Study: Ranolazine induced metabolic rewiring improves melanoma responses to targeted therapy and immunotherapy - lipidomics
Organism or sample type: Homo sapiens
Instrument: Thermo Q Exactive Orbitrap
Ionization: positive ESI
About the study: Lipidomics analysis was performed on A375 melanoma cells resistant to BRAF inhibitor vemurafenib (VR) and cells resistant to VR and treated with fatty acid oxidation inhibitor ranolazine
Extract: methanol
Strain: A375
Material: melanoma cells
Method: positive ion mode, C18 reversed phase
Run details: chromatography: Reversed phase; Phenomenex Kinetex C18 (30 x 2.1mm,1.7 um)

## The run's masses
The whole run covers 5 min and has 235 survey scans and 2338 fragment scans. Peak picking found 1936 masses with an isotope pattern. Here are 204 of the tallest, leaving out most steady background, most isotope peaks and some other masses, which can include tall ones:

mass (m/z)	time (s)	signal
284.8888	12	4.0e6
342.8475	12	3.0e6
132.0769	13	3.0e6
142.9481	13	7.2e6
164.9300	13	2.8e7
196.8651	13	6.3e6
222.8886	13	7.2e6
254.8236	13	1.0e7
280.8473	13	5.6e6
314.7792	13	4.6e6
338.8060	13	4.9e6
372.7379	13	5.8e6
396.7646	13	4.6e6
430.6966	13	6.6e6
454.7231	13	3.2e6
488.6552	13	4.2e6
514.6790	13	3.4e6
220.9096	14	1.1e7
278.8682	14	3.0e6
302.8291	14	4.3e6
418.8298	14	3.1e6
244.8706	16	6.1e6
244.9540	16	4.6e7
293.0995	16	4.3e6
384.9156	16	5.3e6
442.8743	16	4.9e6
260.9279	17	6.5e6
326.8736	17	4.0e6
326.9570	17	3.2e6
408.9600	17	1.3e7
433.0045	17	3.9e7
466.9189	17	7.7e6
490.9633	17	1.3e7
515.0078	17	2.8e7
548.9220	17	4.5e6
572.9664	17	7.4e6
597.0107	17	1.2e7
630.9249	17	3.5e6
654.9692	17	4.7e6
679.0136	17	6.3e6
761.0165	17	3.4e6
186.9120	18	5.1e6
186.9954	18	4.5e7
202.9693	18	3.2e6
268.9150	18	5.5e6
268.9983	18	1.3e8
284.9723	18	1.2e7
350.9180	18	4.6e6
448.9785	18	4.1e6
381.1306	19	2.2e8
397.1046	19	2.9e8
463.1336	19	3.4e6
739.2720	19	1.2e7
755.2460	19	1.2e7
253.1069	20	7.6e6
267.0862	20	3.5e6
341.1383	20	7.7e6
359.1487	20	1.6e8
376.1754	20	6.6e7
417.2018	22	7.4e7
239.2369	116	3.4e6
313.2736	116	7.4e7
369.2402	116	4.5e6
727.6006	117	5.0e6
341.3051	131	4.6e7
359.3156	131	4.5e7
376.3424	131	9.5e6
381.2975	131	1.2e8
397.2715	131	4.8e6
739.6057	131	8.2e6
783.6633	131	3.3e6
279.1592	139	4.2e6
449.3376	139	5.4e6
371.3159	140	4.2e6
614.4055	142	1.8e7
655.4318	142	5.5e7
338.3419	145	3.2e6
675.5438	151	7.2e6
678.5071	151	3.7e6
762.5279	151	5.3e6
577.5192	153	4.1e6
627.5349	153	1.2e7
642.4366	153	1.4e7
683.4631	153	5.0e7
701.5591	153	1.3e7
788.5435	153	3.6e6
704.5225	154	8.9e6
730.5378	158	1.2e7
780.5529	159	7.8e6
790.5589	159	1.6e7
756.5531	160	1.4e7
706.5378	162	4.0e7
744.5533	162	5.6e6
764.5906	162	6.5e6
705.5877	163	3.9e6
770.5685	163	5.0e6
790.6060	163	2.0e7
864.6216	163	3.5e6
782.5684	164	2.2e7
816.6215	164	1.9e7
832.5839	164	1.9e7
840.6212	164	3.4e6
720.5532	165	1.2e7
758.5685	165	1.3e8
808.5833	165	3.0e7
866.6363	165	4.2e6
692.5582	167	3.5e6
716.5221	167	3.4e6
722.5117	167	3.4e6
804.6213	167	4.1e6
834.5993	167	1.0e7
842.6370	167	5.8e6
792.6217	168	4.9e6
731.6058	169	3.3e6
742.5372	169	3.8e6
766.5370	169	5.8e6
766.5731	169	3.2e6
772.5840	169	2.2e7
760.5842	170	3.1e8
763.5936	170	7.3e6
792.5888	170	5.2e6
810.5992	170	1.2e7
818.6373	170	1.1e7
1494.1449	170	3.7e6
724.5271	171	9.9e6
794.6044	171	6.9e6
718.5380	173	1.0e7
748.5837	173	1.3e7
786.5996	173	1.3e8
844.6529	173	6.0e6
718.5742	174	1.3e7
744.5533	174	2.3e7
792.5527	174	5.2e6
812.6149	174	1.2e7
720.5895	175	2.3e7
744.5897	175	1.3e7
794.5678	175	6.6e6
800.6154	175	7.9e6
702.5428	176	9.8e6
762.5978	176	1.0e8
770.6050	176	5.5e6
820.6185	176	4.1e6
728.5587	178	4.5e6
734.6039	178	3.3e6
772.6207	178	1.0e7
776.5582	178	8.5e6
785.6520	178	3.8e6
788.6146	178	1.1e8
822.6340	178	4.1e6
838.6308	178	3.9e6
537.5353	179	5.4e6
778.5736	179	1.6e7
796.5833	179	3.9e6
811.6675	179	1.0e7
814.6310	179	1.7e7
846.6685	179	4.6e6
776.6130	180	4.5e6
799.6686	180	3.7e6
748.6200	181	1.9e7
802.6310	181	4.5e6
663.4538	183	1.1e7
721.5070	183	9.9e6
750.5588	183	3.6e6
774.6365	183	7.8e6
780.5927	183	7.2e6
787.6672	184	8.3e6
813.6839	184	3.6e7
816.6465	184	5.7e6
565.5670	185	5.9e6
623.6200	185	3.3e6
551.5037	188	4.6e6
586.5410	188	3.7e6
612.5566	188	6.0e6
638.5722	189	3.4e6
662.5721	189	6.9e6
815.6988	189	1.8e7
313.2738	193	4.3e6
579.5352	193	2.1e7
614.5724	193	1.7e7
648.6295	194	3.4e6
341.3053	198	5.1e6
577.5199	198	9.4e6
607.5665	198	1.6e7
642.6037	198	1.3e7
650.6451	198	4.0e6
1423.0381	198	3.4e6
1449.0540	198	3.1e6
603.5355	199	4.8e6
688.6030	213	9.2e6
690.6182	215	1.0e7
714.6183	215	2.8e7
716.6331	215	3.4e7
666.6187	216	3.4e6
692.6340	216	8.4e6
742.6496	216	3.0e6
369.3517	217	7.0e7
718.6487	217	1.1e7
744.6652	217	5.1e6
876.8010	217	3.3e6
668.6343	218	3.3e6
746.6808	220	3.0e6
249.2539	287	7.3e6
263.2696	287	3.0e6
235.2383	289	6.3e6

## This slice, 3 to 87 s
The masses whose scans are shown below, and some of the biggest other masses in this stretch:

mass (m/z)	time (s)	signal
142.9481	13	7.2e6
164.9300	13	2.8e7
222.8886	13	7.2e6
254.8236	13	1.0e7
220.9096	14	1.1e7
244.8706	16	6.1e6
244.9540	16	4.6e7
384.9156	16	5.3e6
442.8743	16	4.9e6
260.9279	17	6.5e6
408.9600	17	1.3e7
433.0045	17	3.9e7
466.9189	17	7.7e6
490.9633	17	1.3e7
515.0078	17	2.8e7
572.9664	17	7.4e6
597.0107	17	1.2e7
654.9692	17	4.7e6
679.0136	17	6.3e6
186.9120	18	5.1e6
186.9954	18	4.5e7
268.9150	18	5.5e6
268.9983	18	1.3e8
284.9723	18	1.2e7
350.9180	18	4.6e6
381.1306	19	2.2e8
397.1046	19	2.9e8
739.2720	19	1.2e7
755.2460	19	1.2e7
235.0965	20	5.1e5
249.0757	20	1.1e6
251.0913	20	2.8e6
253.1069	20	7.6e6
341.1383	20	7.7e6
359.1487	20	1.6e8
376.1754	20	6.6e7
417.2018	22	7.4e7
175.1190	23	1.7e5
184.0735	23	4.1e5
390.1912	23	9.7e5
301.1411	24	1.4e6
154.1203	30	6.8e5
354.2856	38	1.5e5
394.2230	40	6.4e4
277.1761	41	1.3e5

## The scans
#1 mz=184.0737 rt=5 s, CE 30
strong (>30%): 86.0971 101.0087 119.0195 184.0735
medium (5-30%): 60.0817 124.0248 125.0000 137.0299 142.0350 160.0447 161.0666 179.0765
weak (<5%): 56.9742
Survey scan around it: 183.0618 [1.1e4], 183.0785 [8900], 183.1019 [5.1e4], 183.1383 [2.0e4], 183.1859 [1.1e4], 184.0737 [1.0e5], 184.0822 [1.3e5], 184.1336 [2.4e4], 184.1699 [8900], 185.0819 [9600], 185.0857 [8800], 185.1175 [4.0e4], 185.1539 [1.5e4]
Composition C5H15NO4P+; not identified further. The spectrum may be mixed.

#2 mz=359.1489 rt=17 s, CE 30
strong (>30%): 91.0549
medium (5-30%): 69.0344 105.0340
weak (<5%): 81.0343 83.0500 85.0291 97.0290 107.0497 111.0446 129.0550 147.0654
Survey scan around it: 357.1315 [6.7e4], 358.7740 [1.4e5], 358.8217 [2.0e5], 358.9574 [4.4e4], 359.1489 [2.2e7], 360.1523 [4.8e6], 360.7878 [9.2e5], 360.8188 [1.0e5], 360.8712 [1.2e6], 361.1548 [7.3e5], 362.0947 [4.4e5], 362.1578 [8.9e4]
C20H23O6+; most likely C20H22O6 as [M+H]+. No structure assigned. Estimated probability 0.87.
Peak formulas, by exact mass:
  m/z 69.0344 C4H5O+
  m/z 81.0343 C5H5O+
  m/z 91.0549 C7H7+
  m/z 105.0340 C7H5O+

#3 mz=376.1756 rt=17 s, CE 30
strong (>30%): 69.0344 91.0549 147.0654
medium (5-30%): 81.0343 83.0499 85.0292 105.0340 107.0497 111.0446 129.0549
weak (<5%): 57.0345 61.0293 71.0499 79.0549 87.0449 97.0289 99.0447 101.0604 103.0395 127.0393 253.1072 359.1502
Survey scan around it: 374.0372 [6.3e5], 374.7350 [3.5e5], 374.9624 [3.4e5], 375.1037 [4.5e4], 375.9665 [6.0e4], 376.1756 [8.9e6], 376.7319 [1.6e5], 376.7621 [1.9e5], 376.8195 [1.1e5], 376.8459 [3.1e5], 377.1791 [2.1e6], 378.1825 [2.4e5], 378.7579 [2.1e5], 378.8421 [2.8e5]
Comes out with scan 2, and the two masses fit one molecule, C20H22O6, as [M+H]+ there and [M+NH4]+ here. So this ion is probably C20H26NO6+.
Peak formulas, by exact mass:
  m/z 69.0344 C4H5O+
  m/z 81.0343 C5H5O+
  m/z 83.0499 C5H7O+
  m/z 85.0292 C4H5O2+
  m/z 91.0549 C7H7+
  m/z 105.0340 C7H5O+
  m/z 107.0497 C7H7O+
  m/z 111.0446 C6H7O2+
  m/z 129.0549 C6H9O3+
  m/z 147.0654 C6H11O4+
Candidates for C20H22O6 [M+NH4]+, with the chance of each:
  OCC(O)C1OC(c2ccccc2)OC2COC(c3ccccc3)OC21: 0.15
  OCC1OC(c2ccccc2)OC2C(CO)OC(c3ccccc3)OC12: 0.09
  OCC1OC(c2ccccc2)OCC(O)C2OC(c3ccccc3)OC12: 0.06
  OC1COC(c2ccccc2)OCC2OC(c3ccccc3)OC2C1O: 0.05
  OC1COC(c2ccccc2)OC(C2COC(c3ccccc3)O2)C1O: 0.05
  none of these: 0.60

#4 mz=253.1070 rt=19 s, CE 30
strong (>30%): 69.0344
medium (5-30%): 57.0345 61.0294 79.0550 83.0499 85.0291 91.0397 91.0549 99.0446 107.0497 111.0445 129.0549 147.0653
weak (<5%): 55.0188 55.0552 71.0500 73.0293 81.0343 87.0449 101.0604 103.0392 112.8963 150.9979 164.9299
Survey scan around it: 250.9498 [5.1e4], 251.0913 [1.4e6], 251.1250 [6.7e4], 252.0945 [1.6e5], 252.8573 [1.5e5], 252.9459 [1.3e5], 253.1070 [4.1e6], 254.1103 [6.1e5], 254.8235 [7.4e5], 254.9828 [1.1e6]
C13H17O5+; most likely C13H16O5 as [M+H]+. No structure assigned. Estimated probability 0.86.
Peak formulas, by exact mass:
  m/z 55.0552 C4H7+
  m/z 57.0345 C3H5O+
  m/z 61.0294 C2H5O2+
  m/z 69.0344 C4H5O+
  m/z 71.0500 C4H7O+
  m/z 79.0550 C6H7+
  m/z 81.0343 C5H5O+
  m/z 83.0499 C5H7O+
  m/z 85.0291 C4H5O2+
  m/z 91.0397 C3H7O3+
  m/z 91.0549 C7H7+
  m/z 99.0446 C5H7O2+
  m/z 107.0497 C7H7O+
  m/z 111.0445 C6H7O2+
  m/z 129.0549 C6H9O3+
  m/z 147.0653 C6H11O4+
Candidates for C13H16O5 [M+H]+, with the chance of each:
  OC1COC2COC(c3ccccc3)OC2C1O: 0.34
  OCC(O)C1OC(c2ccccc2)OC2COC21: 0.05
  none of these: 0.61

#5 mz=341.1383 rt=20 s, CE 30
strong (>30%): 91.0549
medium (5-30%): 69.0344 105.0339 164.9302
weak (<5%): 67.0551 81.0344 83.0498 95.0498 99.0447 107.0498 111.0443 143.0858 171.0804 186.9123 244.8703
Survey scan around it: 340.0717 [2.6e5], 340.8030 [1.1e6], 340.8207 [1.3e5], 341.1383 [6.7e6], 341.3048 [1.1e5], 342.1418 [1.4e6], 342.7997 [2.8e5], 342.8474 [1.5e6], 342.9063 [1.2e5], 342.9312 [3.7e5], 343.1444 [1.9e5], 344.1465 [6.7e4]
Composition C20H21O5+; not identified further. Estimated probability 1.00.
Peak formulas, by exact mass:
  m/z 69.0344 C4H5O+
  m/z 91.0549 C7H7+
  m/z 105.0339 C7H5O+

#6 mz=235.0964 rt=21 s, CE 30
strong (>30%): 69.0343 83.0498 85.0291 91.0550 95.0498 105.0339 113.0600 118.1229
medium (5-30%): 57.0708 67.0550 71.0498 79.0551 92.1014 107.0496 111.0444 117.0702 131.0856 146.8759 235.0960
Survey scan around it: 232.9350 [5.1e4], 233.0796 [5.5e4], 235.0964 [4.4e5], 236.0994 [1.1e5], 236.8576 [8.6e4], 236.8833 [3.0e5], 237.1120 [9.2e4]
Composition C13H15O4+; not identified further. Estimated probability 0.92.
Peak formulas, by exact mass:
  m/z 57.0708 C4H9+
  m/z 67.0550 C5H7+
  m/z 69.0343 C4H5O+
  m/z 71.0498 C4H7O+
  m/z 79.0551 C6H7+
  m/z 83.0498 C5H7O+
  m/z 85.0291 C4H5O2+
  m/z 91.0550 C7H7+
  m/z 95.0498 C6H7O+
  m/z 105.0339 C7H5O+
  m/z 107.0496 C7H7O+
  m/z 111.0444 C6H7O2+
  m/z 113.0600 C6H9O2+
  m/z 117.0702 C9H9+
  m/z 131.0856 C10H11+
  m/z 235.0960 C13H15O4+ precursor
Candidates, with the chance of each:
  10-phenyl-3,6,9,11-tetraoxatricyclo[5.4.0.02,4]undecane, c1ccc(C2OCC3OCC4OC4C3O2)cc1 as [M+H]+: 0.12
  2-phenyl-4,4a,8,8a-tetrahydropyrano[3,2-d][1,3]dioxin-8-ol, OC1C=COC2COC(c3ccccc3)OC12 as [M+H]+: 0.07
  OC1COC=CC2OC(c3ccccc3)OC12 as [M+H]+: 0.06
  2-phenyl-4,4a,8,8a-tetrahydropyrano[3,2-d][1,3]dioxin-7-one, O=C1COC2COC(c3ccccc3)OC2C1 as [M+H]+: 0.04
  OC1CC(O)C2OC(c3ccccc3)OCC2O1 as [M+H-H2O]+ (in silico): 0.04
  none of these: 0.67

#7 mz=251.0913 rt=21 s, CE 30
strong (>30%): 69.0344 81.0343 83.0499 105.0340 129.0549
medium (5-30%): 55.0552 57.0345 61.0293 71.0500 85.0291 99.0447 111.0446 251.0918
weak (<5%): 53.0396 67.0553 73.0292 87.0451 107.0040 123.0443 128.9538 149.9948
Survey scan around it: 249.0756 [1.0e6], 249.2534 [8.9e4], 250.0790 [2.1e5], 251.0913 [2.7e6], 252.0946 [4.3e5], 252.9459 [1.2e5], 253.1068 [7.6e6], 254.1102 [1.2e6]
Composition C13H15O5+; not identified further. Estimated probability 0.95.
Peak formulas, by exact mass:
  m/z 55.0552 C4H7+
  m/z 57.0345 C3H5O+
  m/z 61.0293 C2H5O2+
  m/z 69.0344 C4H5O+
  m/z 71.0500 C4H7O+
  m/z 73.0292 C3H5O2+
  m/z 81.0343 C5H5O+
  m/z 83.0499 C5H7O+
  m/z 85.0291 C4H5O2+
  m/z 99.0447 C5H7O2+
  m/z 105.0340 C7H5O+
  m/z 111.0446 C6H7O2+
  m/z 123.0443 C7H7O2+
  m/z 129.0549 C6H9O3+
  m/z 251.0918 C13H15O5+ precursor

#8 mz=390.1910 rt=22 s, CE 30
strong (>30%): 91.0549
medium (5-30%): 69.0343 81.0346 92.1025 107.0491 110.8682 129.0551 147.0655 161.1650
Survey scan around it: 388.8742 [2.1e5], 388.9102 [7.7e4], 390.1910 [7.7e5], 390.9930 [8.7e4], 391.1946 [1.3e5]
C21H28NO6+; most likely C21H24O6 as [M+NH4]+. No structure assigned. Estimated probability 0.95.
Peak formulas, by exact mass:
  m/z 69.0343 C4H5O+
  m/z 81.0346 C5H5O+
  m/z 91.0549 C7H7+
  m/z 107.0491 C7H7O+
  m/z 129.0551 C6H9O3+
  m/z 147.0655 C6H11O4+
Candidates for C21H24O6 [M+NH4]+, with the chance of each:
  COC1OC2COC(c3ccccc3)OC2C(OCc2ccccc2)C1O: 0.19
  COC1OC2COC(c3ccccc3)OC2C(O)C1OCc1ccccc1: 0.06
  COC1C(OCc2ccccc2)OC2COC(c3ccccc3)OC2C1O: 0.04
  none of these: 0.71

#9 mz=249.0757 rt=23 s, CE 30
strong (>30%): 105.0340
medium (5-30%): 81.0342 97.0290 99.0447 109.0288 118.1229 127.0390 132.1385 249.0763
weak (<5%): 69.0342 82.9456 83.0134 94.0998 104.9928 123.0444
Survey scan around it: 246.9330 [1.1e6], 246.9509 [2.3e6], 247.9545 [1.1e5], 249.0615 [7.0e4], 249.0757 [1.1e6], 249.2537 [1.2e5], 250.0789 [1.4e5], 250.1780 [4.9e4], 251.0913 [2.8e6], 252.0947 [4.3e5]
Tentative composition C13H13O5+. Estimated probability 0.78.
Peak formulas, by exact mass:
  m/z 69.0342 C4H5O+
  m/z 81.0342 C5H5O+
  m/z 97.0290 C5H5O2+
  m/z 99.0447 C5H7O2+
  m/z 105.0340 C7H5O+
  m/z 109.0288 C6H5O2+
  m/z 127.0390 C6H7O3+
  m/z 249.0763 C13H13O5+ precursor

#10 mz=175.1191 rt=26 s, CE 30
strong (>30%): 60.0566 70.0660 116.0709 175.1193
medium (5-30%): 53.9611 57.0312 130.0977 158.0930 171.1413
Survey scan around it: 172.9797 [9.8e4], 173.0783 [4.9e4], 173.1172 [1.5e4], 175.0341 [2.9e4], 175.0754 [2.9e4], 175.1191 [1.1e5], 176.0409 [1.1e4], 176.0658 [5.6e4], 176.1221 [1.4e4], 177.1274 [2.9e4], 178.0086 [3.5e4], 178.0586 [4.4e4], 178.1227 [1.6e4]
Neutral formula C6H14N4O2 ([M+H]+); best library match Arginine, SMILES NC(CCCNC(=N)N)C(=O)O. Class: Organic acids and derivatives / Carboxylic acids and derivatives.
Peak formulas, by exact mass:
  m/z 70.0660 C4H8N+
  m/z 116.0709 C5H10NO2+ (piece *CCCC(N)C(=O)O)
  m/z 130.0977 C5H12N3O+
  m/z 158.0930 C6H12N3O2+
  m/z 175.1193 C6H15N4O2+ precursor

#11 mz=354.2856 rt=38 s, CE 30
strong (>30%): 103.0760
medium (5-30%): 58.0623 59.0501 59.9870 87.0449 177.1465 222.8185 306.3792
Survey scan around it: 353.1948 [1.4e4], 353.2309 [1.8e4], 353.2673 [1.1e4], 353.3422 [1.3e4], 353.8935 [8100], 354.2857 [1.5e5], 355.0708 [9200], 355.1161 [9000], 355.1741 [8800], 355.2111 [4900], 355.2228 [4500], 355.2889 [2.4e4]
C17H40NO6+; most likely C17H36O6 as [M+NH4]+. No structure assigned. Estimated probability 0.90. Likely class: Organooxygen compounds.
Peak formulas, by exact mass:
  m/z 59.0501 C3H7O+
  m/z 87.0449 C4H7O2+
  m/z 103.0760 C5H11O2+
Candidates for C17H36O6 [M+NH4]+, with the chance of each:
  CCCCOCCOCCOCOCCOCCOCCCC: 0.32
  none of these: 0.68

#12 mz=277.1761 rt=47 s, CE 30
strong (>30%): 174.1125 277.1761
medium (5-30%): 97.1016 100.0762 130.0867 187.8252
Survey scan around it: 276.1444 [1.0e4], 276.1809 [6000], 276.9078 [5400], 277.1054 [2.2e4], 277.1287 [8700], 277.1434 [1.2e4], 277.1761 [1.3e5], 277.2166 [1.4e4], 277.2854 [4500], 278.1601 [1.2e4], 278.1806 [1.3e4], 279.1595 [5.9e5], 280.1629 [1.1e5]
Tentative composition C12H25N2O5+. A better scan would help confirm this. Estimated probability 0.82.
Peak formulas, by exact mass:
  m/z 97.1016 C7H13+
  m/z 100.0762 C5H10NO+
  m/z 130.0867 C6H12NO2+
  m/z 174.1125 C8H16NO3+
  m/z 277.1761 C12H25N2O5+ precursor
Candidates for C12H24N2O5 [M+H]+, with the chance of each:
  COC(=O)CCNCCN(CCO)CCC(=O)OC: 0.17
  none of these: 0.83

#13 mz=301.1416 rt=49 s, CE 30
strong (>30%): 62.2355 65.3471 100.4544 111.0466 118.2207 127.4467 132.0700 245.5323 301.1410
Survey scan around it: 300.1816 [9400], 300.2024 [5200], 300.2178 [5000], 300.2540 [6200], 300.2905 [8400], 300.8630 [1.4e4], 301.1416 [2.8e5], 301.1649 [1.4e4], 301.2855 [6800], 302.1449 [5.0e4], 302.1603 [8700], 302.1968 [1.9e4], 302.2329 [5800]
Composition C16H22NaO4+; not identified further. Another ion of the same compound would help confirm this. Much of the strong signal is not assigned to this ion.

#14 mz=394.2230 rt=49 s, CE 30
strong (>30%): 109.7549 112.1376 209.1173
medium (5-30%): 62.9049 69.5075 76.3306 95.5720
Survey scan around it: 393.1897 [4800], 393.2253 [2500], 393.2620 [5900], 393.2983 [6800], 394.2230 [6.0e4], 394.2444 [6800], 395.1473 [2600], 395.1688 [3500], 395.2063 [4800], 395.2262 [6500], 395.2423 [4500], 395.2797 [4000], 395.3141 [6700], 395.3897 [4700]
Composition C21H32NO6+; not identified further. A better scan would help confirm this. Much of the strong signal is not assigned to this ion.

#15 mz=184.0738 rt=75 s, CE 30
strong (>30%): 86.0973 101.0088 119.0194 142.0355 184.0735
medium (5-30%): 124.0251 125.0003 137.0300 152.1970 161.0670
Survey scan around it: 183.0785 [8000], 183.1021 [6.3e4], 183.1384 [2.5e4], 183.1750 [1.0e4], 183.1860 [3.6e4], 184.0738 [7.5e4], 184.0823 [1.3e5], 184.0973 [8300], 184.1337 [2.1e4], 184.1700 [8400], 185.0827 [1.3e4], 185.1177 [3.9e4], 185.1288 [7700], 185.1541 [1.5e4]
Composition C5H15NO4P+; not identified further. A better scan would help confirm this. Much of the strong signal is not assigned to this ion. The spectrum may be mixed.

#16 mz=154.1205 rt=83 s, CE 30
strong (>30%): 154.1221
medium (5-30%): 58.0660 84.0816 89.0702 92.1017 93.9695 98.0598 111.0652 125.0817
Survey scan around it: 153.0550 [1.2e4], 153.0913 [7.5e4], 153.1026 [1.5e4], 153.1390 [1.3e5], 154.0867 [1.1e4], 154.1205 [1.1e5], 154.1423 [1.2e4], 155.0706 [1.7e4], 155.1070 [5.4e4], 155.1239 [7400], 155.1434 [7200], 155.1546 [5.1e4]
Tentative composition C7H17NNaO+. A better scan would help confirm this. Estimated probability 0.71.
Peak formulas, by exact mass:
  m/z 58.0660 C3H8N+
  m/z 84.0816 C5H10N+
  m/z 154.1221 C7H17NNaO+ precursor
Candidates for C7H17NO [M+Na]+, with the chance of each:
  N,N-diethylpropan-2-amine oxide, CC[N+]([O-])(CC)C(C)C: 0.18
  N,N-diethylpropan-1-amine oxide, CCC[N+]([O-])(CC)CC (in silico): 0.05
  none of these: 0.77

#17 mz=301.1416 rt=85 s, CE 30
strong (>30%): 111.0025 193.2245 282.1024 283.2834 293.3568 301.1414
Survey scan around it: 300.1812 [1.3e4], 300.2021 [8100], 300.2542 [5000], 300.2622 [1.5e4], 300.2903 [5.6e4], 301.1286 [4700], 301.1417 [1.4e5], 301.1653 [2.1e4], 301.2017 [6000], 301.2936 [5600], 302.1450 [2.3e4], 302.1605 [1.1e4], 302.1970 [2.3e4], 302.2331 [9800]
Tentative composition C16H22NaO4+. Much of the strong signal is not assigned to this ion.

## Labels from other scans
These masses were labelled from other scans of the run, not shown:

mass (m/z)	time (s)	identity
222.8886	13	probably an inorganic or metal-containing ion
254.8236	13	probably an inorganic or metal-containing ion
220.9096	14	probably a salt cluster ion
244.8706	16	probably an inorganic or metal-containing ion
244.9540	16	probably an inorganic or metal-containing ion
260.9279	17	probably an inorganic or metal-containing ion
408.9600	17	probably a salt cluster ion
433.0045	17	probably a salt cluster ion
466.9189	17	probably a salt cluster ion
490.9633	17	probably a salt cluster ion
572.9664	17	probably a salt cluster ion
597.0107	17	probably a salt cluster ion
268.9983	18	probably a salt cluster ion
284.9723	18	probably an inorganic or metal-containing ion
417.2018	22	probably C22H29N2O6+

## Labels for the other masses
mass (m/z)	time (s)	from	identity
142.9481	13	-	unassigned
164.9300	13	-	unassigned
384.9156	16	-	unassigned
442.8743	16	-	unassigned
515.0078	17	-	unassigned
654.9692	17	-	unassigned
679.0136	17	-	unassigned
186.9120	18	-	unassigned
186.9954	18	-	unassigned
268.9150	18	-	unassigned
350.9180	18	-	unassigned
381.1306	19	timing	probably [M+Na]+ of the molecule that gives 359.1487 (C20H22O6)
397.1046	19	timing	probably [M+K]+ of the molecule that gives 359.1487 (C20H22O6)
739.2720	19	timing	probably [2M+Na]+ of the molecule that gives 359.1487 (C20H22O6)
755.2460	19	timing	probably [2M+K]+ of the molecule that gives 359.1487 (C20H22O6)
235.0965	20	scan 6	C13H15O4+
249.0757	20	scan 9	tentatively C13H13O5+
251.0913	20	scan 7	C13H15O5+
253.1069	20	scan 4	probably C13H16O5 [M+H]+
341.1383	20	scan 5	C20H21O5+
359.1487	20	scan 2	probably C20H22O6 [M+H]+
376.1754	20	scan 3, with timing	probably [M+NH4]+ of the molecule that gives 359.1487 (C20H22O6)
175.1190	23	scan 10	putatively Arginine, C6H14N4O2 [M+H]+
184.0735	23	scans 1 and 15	probably C5H15NO4P+ (the spectrum may be mixed)
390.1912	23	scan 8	probably C21H24O6 [M+NH4]+
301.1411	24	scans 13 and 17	probably C16H22NaO4+ (the spectrum may be mixed)
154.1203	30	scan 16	tentatively C7H17NNaO+
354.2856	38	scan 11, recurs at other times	probably C17H36O6 [M+NH4]+ (perhaps background, or a peak's tail)
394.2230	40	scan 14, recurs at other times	probably C21H32NO6+ (the spectrum may be mixed) (perhaps background, or a peak's tail)
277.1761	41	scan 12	tentatively C12H25N2O5+

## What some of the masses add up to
- At 20 s, 6 masses probably come from one molecule, C20H22O6: 359.1487 [M+H]+, 381.1306 [M+Na]+, 376.1754 [M+NH4]+, 397.1046 [M+K]+, 739.2720 [2M+Na]+ and 755.2460 [2M+K]+.